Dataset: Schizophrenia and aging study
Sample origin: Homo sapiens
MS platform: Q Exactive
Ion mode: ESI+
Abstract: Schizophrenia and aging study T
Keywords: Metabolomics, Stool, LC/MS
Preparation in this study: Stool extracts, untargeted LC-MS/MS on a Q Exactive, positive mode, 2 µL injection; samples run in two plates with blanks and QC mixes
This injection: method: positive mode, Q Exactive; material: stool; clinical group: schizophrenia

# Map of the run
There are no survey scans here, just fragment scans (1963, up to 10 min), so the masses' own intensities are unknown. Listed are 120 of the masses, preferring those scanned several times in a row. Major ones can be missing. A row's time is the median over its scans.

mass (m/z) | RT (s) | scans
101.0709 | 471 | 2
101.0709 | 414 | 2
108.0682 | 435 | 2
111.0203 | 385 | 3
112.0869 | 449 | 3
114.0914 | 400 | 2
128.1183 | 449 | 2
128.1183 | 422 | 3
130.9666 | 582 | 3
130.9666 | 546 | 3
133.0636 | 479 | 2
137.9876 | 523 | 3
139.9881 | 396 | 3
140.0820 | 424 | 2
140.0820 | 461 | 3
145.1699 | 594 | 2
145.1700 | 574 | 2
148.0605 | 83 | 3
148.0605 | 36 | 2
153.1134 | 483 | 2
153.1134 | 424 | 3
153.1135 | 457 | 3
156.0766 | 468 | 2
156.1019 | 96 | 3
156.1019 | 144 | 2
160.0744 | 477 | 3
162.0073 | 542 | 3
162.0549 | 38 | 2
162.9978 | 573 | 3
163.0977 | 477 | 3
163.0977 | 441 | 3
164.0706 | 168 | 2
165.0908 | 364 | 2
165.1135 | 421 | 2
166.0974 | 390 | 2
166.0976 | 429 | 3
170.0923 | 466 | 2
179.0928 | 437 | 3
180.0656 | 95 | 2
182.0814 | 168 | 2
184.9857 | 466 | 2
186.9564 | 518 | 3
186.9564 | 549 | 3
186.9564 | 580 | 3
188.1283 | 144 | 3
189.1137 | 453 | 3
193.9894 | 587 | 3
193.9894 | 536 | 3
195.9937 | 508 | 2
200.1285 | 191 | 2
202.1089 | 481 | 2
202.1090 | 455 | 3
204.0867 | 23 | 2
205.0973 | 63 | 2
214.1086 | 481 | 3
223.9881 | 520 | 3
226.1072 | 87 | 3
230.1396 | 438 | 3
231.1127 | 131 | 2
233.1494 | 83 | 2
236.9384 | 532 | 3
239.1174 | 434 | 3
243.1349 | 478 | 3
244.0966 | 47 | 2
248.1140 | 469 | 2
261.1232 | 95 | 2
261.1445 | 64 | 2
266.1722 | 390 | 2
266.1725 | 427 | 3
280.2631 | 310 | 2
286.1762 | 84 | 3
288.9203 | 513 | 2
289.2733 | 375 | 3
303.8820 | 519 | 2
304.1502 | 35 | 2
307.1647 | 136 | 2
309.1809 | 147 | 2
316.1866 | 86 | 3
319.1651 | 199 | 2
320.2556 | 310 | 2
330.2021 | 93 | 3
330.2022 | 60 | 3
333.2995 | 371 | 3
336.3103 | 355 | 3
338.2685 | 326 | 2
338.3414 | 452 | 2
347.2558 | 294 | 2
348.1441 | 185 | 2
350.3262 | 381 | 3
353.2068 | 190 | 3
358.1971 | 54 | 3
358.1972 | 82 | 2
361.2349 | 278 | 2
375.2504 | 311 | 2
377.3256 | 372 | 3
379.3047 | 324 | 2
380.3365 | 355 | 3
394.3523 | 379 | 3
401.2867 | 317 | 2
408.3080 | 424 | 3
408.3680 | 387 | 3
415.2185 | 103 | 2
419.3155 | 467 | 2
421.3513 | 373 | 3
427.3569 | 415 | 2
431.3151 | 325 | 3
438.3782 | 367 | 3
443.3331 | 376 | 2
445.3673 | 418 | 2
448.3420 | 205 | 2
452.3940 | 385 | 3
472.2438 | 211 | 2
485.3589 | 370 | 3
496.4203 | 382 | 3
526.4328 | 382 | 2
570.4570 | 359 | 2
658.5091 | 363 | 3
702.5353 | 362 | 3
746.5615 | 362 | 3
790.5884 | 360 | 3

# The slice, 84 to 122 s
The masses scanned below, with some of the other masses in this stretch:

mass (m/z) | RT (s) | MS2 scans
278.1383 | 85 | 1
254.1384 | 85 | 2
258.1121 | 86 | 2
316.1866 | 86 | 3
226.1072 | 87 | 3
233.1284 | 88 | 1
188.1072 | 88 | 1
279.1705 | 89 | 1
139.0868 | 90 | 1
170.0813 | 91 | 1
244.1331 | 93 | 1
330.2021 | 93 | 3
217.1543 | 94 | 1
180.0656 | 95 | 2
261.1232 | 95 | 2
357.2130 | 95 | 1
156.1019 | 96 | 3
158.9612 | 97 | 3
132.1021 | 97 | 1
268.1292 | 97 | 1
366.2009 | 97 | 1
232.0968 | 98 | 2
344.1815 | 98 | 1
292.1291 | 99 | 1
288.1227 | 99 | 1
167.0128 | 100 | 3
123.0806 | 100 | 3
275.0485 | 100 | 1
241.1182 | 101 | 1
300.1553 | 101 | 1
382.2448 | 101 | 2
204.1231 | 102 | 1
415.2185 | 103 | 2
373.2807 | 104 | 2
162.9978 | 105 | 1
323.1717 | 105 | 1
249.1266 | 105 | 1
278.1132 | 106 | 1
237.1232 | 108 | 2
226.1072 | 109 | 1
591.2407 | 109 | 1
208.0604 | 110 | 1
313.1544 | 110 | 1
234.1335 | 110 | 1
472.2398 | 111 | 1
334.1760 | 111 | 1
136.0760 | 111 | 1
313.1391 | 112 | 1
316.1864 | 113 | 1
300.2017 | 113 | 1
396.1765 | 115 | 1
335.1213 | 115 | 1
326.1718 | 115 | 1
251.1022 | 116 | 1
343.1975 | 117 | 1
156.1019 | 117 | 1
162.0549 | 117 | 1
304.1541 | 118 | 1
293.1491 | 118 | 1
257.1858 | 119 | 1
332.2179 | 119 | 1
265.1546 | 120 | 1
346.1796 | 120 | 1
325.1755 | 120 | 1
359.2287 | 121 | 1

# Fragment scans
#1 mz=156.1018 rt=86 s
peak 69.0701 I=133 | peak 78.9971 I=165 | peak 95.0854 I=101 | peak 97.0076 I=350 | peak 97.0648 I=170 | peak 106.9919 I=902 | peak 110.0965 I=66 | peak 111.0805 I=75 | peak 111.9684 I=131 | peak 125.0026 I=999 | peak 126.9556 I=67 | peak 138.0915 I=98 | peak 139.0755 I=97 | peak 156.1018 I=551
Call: Ion formula C8H14NO2+; adduct and structure open. Some main peaks are unassigned, so the spectrum may be mixed.

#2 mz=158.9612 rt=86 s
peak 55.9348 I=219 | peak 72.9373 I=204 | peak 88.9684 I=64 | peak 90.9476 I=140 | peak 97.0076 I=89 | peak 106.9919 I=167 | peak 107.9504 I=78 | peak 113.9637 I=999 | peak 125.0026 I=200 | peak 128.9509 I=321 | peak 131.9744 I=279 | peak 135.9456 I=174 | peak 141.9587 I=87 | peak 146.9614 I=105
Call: Reads as inorganic or metal-containing ion. Confidence 0.80.

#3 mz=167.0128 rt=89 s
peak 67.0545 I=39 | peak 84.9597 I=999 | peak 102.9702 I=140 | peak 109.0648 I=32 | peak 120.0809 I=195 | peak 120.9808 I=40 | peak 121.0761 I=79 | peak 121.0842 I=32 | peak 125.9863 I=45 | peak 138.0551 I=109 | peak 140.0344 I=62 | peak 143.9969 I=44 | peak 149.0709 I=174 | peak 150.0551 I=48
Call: Reads as calcium adduct ion (CaC5H7N2O2+). Confidence 0.86.

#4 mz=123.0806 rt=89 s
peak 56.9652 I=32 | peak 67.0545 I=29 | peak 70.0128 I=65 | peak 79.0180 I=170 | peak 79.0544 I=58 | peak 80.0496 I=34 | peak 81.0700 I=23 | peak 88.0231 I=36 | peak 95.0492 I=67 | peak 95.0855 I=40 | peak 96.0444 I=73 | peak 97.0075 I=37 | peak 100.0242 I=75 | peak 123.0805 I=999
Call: Ion C8H11O+, likely [M+H]+ of C8H10O; structure open.

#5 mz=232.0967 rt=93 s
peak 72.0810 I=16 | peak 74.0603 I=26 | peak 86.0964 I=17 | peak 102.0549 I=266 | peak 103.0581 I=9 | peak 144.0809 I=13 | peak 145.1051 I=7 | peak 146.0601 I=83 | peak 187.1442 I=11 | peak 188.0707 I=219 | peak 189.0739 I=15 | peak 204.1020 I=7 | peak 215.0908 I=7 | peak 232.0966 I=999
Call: Ion formula C13H14NO3+; adduct and structure open. Confidence 0.93.
Annotated peaks:
- 74.0603 C3H8NO+
- 102.0549 C4H8NO2+
- 144.0809 C10H10N+ (C3H4O3 lost)
- 146.0601 C9H8NO+ (C4H6O2 lost)
- 188.0707 C11H10NO2+ (C2H4O lost)
- 232.0966 C13H14NO3+ (precursor)

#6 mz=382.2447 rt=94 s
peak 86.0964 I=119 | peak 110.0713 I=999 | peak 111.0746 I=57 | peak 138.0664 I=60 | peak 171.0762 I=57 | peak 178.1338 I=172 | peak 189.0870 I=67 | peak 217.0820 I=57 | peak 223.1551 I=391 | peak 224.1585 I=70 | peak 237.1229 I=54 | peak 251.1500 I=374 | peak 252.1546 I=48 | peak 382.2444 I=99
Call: Ion C18H32N5O4+, likely [M+H]+ of C18H31N5O4; structure open. Confidence 0.98. Class: Polypeptides.
Candidates for C18H31N5O4 [M+H]+, with the chance of each:
- CC(C)CC(NC(=O)C(CC(C)C)NC(=O)C(N)Cc1cnc[nH]1)C(=O)O, p=16%
- CCC(C)C(NC(=O)C(CC(C)C)NC(=O)C(N)Cc1cnc[nH]1)C(=O)O, p=8%
- CCC(C)C(NC(=O)C(NC(=O)C(N)Cc1cnc[nH]1)C(C)CC)C(=O)O, p=8%
- CCC(C)C(NC(=O)C(N)Cc1cnc[nH]1)C(=O)NC(CC(C)C)C(=O)O, p=6%
- not listed, p=62%
Annotated peaks:
- 86.0964 C5H12N+
- 110.0713 C5H8N3+
- 138.0664 C6H8N3O+
- 171.0762 C7H11N2O3+
- 178.1338 C10H16N3+
- 189.0870 C7H13N2O4+
- 223.1551 C11H19N4O+
- 237.1229 C12H17N2O3+
- 251.1500 C12H19N4O2+
- 382.2444 C18H32N5O4+ (precursor)

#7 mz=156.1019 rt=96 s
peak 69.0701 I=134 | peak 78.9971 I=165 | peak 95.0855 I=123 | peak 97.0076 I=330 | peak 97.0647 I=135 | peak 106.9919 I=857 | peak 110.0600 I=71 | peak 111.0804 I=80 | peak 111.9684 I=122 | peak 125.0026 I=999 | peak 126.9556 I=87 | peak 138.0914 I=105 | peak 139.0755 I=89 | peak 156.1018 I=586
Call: Ion C8H14NO2+, likely [M+H]+ of C8H13NO2; structure open. Some main peaks are unassigned, so the spectrum may be mixed.

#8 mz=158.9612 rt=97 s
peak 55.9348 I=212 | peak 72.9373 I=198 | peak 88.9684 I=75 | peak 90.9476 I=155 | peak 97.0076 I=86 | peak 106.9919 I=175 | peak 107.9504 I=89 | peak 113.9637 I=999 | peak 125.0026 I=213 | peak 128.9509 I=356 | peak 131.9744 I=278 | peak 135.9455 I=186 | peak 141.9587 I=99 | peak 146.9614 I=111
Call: Reads as inorganic or metal-containing ion. Confidence 0.80.

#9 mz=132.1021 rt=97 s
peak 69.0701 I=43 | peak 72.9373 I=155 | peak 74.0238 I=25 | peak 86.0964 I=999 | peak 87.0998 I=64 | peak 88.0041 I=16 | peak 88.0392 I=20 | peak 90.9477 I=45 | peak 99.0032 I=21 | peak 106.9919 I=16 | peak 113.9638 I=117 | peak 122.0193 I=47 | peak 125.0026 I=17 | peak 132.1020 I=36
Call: Ion C6H14NO2+, likely [M+H]+ of C6H13NO2; structure open. Confidence 0.99. Class: Carboxylic acids and derivatives.
Candidates for C6H13NO2 [M+H]+, with the chance of each:
- Leucine, CC(C)CC(N)C(=O)O, p=29%
- Isoleucine, CCC(C)C(N)C(=O)O, p=12%
- Norleucine, CCCCC(N)C(=O)O, p=5%
- not listed, p=54%
Annotated peaks:
- 69.0701 C5H9+ (CH5NO2 lost)
- 86.0964 C5H12N+ (CH2O2 lost)
- 132.1020 C6H14NO2+ (precursor)

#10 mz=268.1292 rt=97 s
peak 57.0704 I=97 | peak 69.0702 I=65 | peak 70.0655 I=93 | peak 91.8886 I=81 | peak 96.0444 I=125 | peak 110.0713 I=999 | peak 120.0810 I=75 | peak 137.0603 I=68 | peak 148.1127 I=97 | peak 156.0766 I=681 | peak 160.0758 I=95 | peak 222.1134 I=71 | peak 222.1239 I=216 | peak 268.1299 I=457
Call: Ion C12H18N3O4+, likely [M+H]+ of C12H17N3O4; structure open. Confidence 0.81. Class: Carboxylic acids and derivatives.
Annotated peaks:
- 57.0704 C4H9+
- 69.0702 C5H9+
- 70.0655 C4H8N+
- 96.0444 C5H6NO+
- 110.0713 C5H8N3+
- 120.0810 C8H10N+
- 137.0603 C8H9O2+
- 148.1127 C10H14N+
- 156.0766 C6H10N3O2+
- 160.0758 C10H10NO+
- 222.1239 C11H16N3O2+ (CH2O2 lost)
- 268.1299 C12H18N3O4+ (precursor)

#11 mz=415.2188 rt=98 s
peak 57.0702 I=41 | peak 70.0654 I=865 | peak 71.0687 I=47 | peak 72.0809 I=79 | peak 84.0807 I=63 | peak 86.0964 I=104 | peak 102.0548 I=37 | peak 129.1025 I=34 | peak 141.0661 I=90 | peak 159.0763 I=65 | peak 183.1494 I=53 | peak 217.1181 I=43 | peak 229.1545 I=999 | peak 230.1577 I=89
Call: Ion C18H31N4O7+, likely [M+H]+ of C18H30N4O7; structure open. Confidence 0.98.
Annotated peaks:
- 57.0702 C4H9+
- 70.0654 C4H8N+
- 72.0809 C4H10N+
- 84.0807 C5H10N+
- 86.0964 C5H12N+
- 141.0661 C6H9N2O2+
- 159.0763 C6H11N2O3+
- 183.1494 C10H19N2O+
- 217.1181 C9H17N2O4+
- 229.1545 C11H21N2O3+

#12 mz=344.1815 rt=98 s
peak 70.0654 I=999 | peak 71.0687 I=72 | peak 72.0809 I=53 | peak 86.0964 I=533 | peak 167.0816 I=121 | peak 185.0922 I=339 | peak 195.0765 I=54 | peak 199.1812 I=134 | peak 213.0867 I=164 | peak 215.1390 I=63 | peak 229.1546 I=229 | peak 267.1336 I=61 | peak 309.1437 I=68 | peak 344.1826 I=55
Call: Ion C15H26N3O6+, likely [M+H]+ of C15H25N3O6; structure open. Confidence 0.94.
Annotated peaks:
- 70.0654 C4H8N+
- 72.0809 C4H10N+
- 86.0964 C5H12N+
- 167.0816 C8H11N2O2+
- 185.0922 C8H13N2O3+
- 195.0765 C9H11N2O3+
- 199.1812 C11H23N2O+
- 213.0867 C9H13N2O4+
- 215.1390 C10H19N2O3+
- 229.1546 C11H21N2O3+
- 267.1336 C13H19N2O4+ (C2H7NO2 lost)
- 309.1437 C15H21N2O5+ (H2O + NH3 lost)
- 344.1826 C15H26N3O6+ (precursor)

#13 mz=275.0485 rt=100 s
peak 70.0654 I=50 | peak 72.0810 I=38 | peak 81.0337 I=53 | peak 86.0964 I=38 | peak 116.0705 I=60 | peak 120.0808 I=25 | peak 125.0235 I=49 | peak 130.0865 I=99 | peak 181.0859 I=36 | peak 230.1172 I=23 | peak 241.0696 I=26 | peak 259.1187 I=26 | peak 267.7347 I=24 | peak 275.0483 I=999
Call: By mass alone: 81.0337 C5H5O+, 72.0810 C4H10N+, 70.0654 C4H8N+. Tentative formulas, best first: C7H12N2NaO8+ 0.20.

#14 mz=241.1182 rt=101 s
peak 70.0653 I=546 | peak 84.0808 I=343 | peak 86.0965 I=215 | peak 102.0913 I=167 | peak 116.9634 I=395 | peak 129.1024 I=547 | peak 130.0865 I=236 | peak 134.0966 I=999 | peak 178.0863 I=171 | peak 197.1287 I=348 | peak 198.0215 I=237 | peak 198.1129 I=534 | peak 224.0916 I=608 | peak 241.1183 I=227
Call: Ion formula C11H17N2O4+; adduct and structure open. Confidence 0.97.
Annotated peaks:
- 70.0653 C4H8N+
- 84.0808 C5H10N+
- 86.0965 C5H12N+
- 102.0913 C5H12NO+
- 129.1024 C6H13N2O+
- 130.0865 C6H12NO2+
- 134.0966 C9H12N+
- 178.0863 C10H12NO2+ (CH5NO2 lost)
- 197.1287 C10H17N2O2+ (CO2 lost)
- 198.1129 C10H16NO3+ (HNCO lost)
- 224.0916 C11H14NO4+ (NH3 lost)
- 241.1183 C11H17N2O4+ (precursor)

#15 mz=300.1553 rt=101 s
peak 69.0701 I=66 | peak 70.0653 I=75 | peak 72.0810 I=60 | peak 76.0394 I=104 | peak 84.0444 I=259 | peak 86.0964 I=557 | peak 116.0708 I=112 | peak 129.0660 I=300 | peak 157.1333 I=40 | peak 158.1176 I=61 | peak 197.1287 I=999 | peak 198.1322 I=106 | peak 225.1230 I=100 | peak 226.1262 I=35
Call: Ion C13H22N3O5+, likely [M+H]+ of C13H21N3O5; structure open. Confidence 0.79.
Annotated peaks:
- 69.0701 C5H9+
- 70.0653 C4H8N+
- 72.0810 C4H10N+
- 76.0394 C2H6NO2+
- 84.0444 C4H6NO+
- 86.0964 C5H12N+
- 116.0708 C5H10NO2+
- 129.0660 C5H9N2O2+
- 158.1176 C8H16NO2+
- 197.1287 C10H17N2O2+
- 225.1230 C11H17N2O3+ (C2H5NO2 lost)

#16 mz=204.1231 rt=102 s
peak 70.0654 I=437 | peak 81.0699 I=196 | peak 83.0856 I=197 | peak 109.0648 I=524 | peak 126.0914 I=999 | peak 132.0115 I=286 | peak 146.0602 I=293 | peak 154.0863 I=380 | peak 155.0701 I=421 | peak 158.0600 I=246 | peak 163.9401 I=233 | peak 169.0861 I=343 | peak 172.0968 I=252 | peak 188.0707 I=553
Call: Ion formula C9H18NO4+; adduct and structure open. Confidence 0.97.
Annotated peaks:
- 70.0654 C4H8N+
- 81.0699 C6H9+
- 83.0856 C6H11+
- 109.0648 C7H9O+
- 126.0914 C7H12NO+ (C2H6O3 lost)
- 154.0863 C8H12NO2+
- 155.0701 C8H11O3+
- 169.0861 C9H13O3+ (H2O + NH3 lost)
- 172.0968 C8H14NO3+ (CH4O lost)

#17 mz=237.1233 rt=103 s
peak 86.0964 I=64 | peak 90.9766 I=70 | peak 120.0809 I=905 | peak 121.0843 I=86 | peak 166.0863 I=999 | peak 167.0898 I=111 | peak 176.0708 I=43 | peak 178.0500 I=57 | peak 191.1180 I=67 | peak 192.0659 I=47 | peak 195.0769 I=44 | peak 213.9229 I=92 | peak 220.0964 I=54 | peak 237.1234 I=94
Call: Ion formula C12H17N2O3+; adduct and structure open. Confidence 1.00. Class: Carboxylic acids and derivatives.
Candidates for C12H16N2O3 [M+H]+, with the chance of each:
- Ala-phe, CC(N)C(=O)NC(Cc1ccccc1)C(=O)O, p=29%
- 2-(ethylcarbamoylamino)-3-phenylpropanoic acid, CCNC(=O)NC(Cc1ccccc1)C(=O)O, p=8%
- beta-Ala-Phe, NCCC(=O)NC(Cc1ccccc1)C(=O)O, p=3%
- not listed, p=60%
Annotated peaks:
- 86.0964 C5H12N+
- 120.0809 C8H10N+
- 166.0863 C9H12NO2+ (C3H5NO lost)
- 176.0708 C10H10NO2+ (C2H7NO lost)
- 178.0500 C9H8NO3+ (C3H9N lost)
- 191.1180 C11H15N2O+ (CH2O2 lost)
- 192.0659 C10H10NO3+ (C2H7N lost)
- 195.0769 C9H11N2O3+ (C3H6 lost)
- 220.0964 C12H14NO3+ (NH3 lost)
- 237.1234 C12H17N2O3+ (precursor)

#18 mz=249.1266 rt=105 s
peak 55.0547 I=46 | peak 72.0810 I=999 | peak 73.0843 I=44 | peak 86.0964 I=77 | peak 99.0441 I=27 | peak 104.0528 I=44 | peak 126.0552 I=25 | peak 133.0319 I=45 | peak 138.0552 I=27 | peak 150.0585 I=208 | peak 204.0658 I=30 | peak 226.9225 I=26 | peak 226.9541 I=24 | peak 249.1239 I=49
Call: Ion C10H21N2O3S+, likely [M+H]+ of C10H20N2O3S; structure open. Confidence 0.97. Class: Carboxylic acids and derivatives.
Annotated peaks:
- 55.0547 C4H7+
- 72.0810 C4H10N+
- 86.0964 C5H12N+
- 104.0528 C4H10NS+
- 133.0319 C5H9O2S+
- 150.0585 C5H12NO2S+ (C5H9NO lost)
- 249.1239 C10H21N2O3S+ (precursor)

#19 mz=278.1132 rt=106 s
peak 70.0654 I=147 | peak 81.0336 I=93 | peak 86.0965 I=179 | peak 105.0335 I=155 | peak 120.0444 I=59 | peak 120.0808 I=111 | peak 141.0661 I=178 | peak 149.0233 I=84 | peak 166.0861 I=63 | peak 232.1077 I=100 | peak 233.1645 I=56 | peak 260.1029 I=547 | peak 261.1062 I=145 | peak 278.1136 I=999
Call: Ion formula C13H16N3O4+; adduct and structure open. Confidence 0.90.
Annotated peaks:
- 70.0654 C4H8N+
- 81.0336 C5H5O+
- 86.0965 C5H12N+
- 105.0335 C7H5O+
- 120.0444 C7H6NO+
- 120.0808 C8H10N+
- 141.0661 C6H9N2O2+
- 149.0233 C8H5O3+
- 166.0861 C9H12NO2+
- 232.1077 C12H14N3O2+ (CH2O2 lost)
- 260.1029 C13H14N3O3+ (H2O lost)
- 278.1136 C13H16N3O4+ (precursor)

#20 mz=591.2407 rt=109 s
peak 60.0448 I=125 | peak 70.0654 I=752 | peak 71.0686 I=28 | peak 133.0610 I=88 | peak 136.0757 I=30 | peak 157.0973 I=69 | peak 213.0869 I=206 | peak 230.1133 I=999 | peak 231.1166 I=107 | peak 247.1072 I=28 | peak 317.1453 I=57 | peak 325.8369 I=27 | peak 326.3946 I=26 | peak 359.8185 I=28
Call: Ion formula C26H35N6O10+; adduct and structure open. Confidence 0.99.
Annotated peaks:
- 60.0448 C2H6NO+
- 70.0654 C4H8N+
- 133.0610 C4H9N2O3+
- 157.0973 C7H13N2O2+
- 213.0869 C9H13N2O4+
- 230.1133 C9H16N3O4+

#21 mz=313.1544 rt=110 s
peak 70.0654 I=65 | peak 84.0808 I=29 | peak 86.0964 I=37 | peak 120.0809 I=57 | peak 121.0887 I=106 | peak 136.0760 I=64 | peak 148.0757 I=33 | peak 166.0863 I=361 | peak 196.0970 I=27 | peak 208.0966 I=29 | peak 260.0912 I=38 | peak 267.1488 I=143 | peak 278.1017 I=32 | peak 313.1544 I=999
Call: Ion C18H21N2O3+, likely [M+H]+ of C18H20N2O3; structure open. Confidence 0.95.
Candidates for C18H20N2O3 [M+H]+, with the chance of each:
- Phe-Phe, NC(Cc1ccccc1)C(=O)NC(Cc1ccccc1)C(=O)O, p=14%
- not listed, p=86%
Annotated peaks:
- 70.0654 C4H8N+
- 84.0808 C5H10N+
- 86.0964 C5H12N+
- 120.0809 C8H10N+
- 121.0887 C8H11N+•
- 136.0760 C8H10NO+
- 148.0757 C9H10NO+
- 166.0863 C9H12NO2+
- 196.0970 C10H14NO3+
- 208.0966 C11H14NO3+
- 267.1488 C17H19N2O+ (CH2O2 lost)
- 313.1544 C18H21N2O3+ (precursor)

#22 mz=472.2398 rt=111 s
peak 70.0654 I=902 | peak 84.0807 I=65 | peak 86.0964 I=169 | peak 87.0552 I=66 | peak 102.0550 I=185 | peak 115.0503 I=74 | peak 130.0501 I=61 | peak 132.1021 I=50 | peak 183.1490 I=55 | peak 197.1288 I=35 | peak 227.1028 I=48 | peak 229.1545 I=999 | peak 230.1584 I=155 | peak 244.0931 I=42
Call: Ion C20H34N5O8+, likely [M+H]+ of C20H33N5O8; structure open. Confidence 0.96.
Annotated peaks:
- 70.0654 C4H8N+
- 84.0807 C5H10N+
- 86.0964 C5H12N+
- 87.0552 C3H7N2O+
- 102.0550 C4H8NO2+
- 115.0503 C4H7N2O2+
- 130.0501 C5H8NO3+
- 132.1021 C6H14NO2+
- 183.1490 C10H19N2O+
- 227.1028 C10H15N2O4+
- 229.1545 C11H21N2O3+
- 244.0931 C9H14N3O5+

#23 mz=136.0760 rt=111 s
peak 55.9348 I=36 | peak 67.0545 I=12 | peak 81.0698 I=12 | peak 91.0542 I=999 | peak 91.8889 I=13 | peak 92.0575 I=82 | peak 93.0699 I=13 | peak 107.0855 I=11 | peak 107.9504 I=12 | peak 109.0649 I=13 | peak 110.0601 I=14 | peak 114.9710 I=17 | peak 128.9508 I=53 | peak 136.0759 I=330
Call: Ion formula C8H10NO+; adduct and structure open. Confidence 0.99. Class: Benzene and substituted derivatives.
Annotated peaks:
- 91.0542 C7H7+ (CH3NO lost)
- 136.0759 C8H10NO+ (precursor)

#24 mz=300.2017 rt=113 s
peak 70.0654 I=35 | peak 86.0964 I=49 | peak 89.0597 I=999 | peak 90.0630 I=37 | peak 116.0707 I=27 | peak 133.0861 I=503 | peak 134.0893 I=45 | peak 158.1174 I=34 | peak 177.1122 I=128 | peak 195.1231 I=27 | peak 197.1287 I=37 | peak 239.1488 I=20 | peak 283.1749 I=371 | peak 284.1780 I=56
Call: Best structure, with high confidence: Hexaethylene glycol, OCCOCCOCCOCCOCCOCCO (C12H26O7, [M+NH4]+). Confidence 0.93. Class: Organooxygen compounds.
Candidates for C12H26O7 [M+NH4]+, with the chance of each:
- Hexaethylene glycol, OCCOCCOCCOCCOCCOCCO, p=93%
- not listed, p=7%
Annotated peaks:
- 89.0597 C4H9O2+
- 133.0861 C6H13O3+
- 283.1749 C12H27O7+ (NH3 lost)

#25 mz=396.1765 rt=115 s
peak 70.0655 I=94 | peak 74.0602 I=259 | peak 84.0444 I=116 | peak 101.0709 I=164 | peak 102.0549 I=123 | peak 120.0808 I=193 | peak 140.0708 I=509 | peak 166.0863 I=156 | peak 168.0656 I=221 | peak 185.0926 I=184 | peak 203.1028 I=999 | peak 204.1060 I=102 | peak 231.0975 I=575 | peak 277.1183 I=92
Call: Tentatively Thr-Glu-Phe, CC(O)C(N)C(=O)NC(CCC(=O)O)C(=O)NC(Cc1ccccc1)C(=O)O or a related isomer (C18H25N3O7, [M+H]+). Confidence 0.66. Class: Carboxylic acids and derivatives.
Annotated peaks:
- 70.0655 C4H8N+
- 74.0602 C3H8NO+
- 84.0444 C4H6NO+
- 101.0709 C4H9N2O+
- 102.0549 C4H8NO2+
- 120.0808 C8H10N+
- 140.0708 C7H10NO2+
- 166.0863 C9H12NO2+
- 168.0656 C8H10NO3+
- 185.0926 C8H13N2O3+
- 203.1028 C8H15N2O4+
- 231.0975 C9H15N2O5+
- 277.1183 C14H17N2O4+

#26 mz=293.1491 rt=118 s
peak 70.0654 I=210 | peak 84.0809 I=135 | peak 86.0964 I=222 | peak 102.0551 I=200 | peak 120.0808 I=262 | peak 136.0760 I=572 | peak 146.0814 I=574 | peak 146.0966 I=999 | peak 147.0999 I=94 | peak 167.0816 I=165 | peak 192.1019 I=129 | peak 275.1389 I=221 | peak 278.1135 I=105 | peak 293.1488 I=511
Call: Ion C15H21N2O4+, likely [M+H]+ of C15H20N2O4; structure open. Confidence 0.82.
Candidates for C15H20N2O4 [M+H]+, with the chance of each:
- CC1NC(C(=O)NC(C(=O)O)C(C)O)Cc2ccccc21 (in silico), p=10%
- not listed, p=90%
Annotated peaks:
- 70.0654 C4H8N+
- 84.0809 C5H10N+
- 86.0964 C5H12N+
- 102.0551 C4H8NO2+
- 120.0808 C8H10N+
- 136.0760 C8H10NO+
- 146.0814 C6H12NO3+
- 146.0966 C10H12N+
- 167.0816 C8H11N2O2+
- 192.1019 C11H14NO2+
- 275.1389 C15H19N2O3+ (H2O lost)
- 293.1488 C15H21N2O4+ (precursor)

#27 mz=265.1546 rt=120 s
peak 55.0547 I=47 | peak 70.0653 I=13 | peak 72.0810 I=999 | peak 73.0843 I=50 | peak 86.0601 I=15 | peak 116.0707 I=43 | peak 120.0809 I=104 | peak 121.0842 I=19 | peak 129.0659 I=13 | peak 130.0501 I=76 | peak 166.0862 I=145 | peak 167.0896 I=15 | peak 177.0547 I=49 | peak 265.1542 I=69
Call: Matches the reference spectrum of Valylphenylalanine. Formula C14H20N2O3, ion [M+H]+, structure CC(C)C(N)C(=O)NC(Cc1ccccc1)C(=O)O. Regioisomers cannot be ruled out by MS2. Belongs to Organic acids and derivatives / Carboxylic acids and derivatives.
Annotated peaks:
- 55.0547 C4H7+
- 70.0653 C4H8N+
- 72.0810 C4H10N+ valine immonium
- 116.0707 C5H10NO2+
- 120.0809 C8H10N+ phenylalanine immonium
- 166.0862 C9H12NO2+ (C5H9NO lost)
- 265.1542 C14H21N2O3+ (precursor)

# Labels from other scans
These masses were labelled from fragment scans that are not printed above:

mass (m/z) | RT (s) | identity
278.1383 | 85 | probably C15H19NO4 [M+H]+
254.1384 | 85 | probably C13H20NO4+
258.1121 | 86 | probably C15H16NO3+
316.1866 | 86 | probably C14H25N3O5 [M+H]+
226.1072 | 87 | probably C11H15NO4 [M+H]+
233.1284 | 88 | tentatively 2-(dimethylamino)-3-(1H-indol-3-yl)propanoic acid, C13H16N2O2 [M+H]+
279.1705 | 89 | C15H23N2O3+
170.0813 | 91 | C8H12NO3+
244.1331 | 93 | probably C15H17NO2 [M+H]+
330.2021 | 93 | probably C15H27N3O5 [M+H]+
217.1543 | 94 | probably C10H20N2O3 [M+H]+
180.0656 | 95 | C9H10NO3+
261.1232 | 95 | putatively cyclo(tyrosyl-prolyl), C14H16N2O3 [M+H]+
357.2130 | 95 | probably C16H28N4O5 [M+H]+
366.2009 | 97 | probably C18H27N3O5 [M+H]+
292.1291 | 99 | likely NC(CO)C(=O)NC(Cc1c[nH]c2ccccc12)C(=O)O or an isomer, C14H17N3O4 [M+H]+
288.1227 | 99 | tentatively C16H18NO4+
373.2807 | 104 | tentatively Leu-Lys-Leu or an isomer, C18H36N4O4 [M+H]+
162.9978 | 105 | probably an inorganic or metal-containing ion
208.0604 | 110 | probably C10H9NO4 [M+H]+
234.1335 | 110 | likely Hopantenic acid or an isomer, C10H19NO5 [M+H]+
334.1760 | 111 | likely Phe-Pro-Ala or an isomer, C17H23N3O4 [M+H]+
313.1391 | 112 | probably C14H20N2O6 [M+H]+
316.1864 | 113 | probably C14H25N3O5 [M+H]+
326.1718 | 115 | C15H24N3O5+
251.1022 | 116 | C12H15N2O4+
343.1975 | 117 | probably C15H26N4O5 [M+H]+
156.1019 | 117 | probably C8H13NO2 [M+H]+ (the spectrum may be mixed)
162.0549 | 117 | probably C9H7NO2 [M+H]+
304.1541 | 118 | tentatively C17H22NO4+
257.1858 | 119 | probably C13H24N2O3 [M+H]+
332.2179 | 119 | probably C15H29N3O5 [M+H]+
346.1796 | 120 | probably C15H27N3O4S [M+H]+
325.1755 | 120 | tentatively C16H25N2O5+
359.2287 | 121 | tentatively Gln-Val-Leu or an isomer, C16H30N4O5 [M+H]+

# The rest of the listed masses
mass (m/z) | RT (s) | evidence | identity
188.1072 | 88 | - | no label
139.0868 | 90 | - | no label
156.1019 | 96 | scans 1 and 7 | probably C8H13NO2 [M+H]+ (the spectrum may be mixed)
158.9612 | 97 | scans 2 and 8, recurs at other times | probably an inorganic or metal-containing ion (perhaps background, or a peak's tail)
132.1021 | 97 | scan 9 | probably C6H13NO2 [M+H]+
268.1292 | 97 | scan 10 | probably C12H17N3O4 [M+H]+
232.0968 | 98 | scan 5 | C13H14NO3+
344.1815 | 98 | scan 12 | probably C15H25N3O6 [M+H]+
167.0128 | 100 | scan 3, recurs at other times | probably a calcium adduct ion (perhaps background, or a peak's tail)
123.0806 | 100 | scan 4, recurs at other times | probably C8H10O [M+H]+ (perhaps background, or a peak's tail)
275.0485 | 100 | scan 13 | no label
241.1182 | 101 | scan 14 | C11H17N2O4+
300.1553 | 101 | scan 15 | probably C13H21N3O5 [M+H]+
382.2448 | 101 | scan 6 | probably C18H31N5O4 [M+H]+
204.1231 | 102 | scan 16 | C9H18NO4+
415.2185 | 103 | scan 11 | probably C18H30N4O7 [M+H]+
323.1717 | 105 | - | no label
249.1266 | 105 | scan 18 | probably C10H20N2O3S [M+H]+
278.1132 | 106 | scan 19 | C13H16N3O4+
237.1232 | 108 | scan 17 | C12H17N2O3+
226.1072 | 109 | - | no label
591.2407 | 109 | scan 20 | C26H35N6O10+
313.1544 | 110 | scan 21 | probably C18H20N2O3 [M+H]+
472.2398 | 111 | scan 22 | probably C20H33N5O8 [M+H]+
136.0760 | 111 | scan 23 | C8H10NO+
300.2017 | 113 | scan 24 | Hexaethylene glycol, C12H26O7 [M+NH4]+, usually a lab contaminant
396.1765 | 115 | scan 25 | tentatively Thr-Glu-Phe or an isomer, C18H25N3O7 [M+H]+
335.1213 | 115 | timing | probably [M+Na]+ of the molecule that gives 313.1391 (C14H20N2O6)
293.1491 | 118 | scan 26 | probably C15H20N2O4 [M+H]+
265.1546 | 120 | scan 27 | putatively Valylphenylalanine, C14H20N2O3 [M+H]+

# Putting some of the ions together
- At 112 s, 2 masses probably come from one molecule, C14H20N2O6: 313.1391 [M+H]+ and 335.1213 [M+Na]+.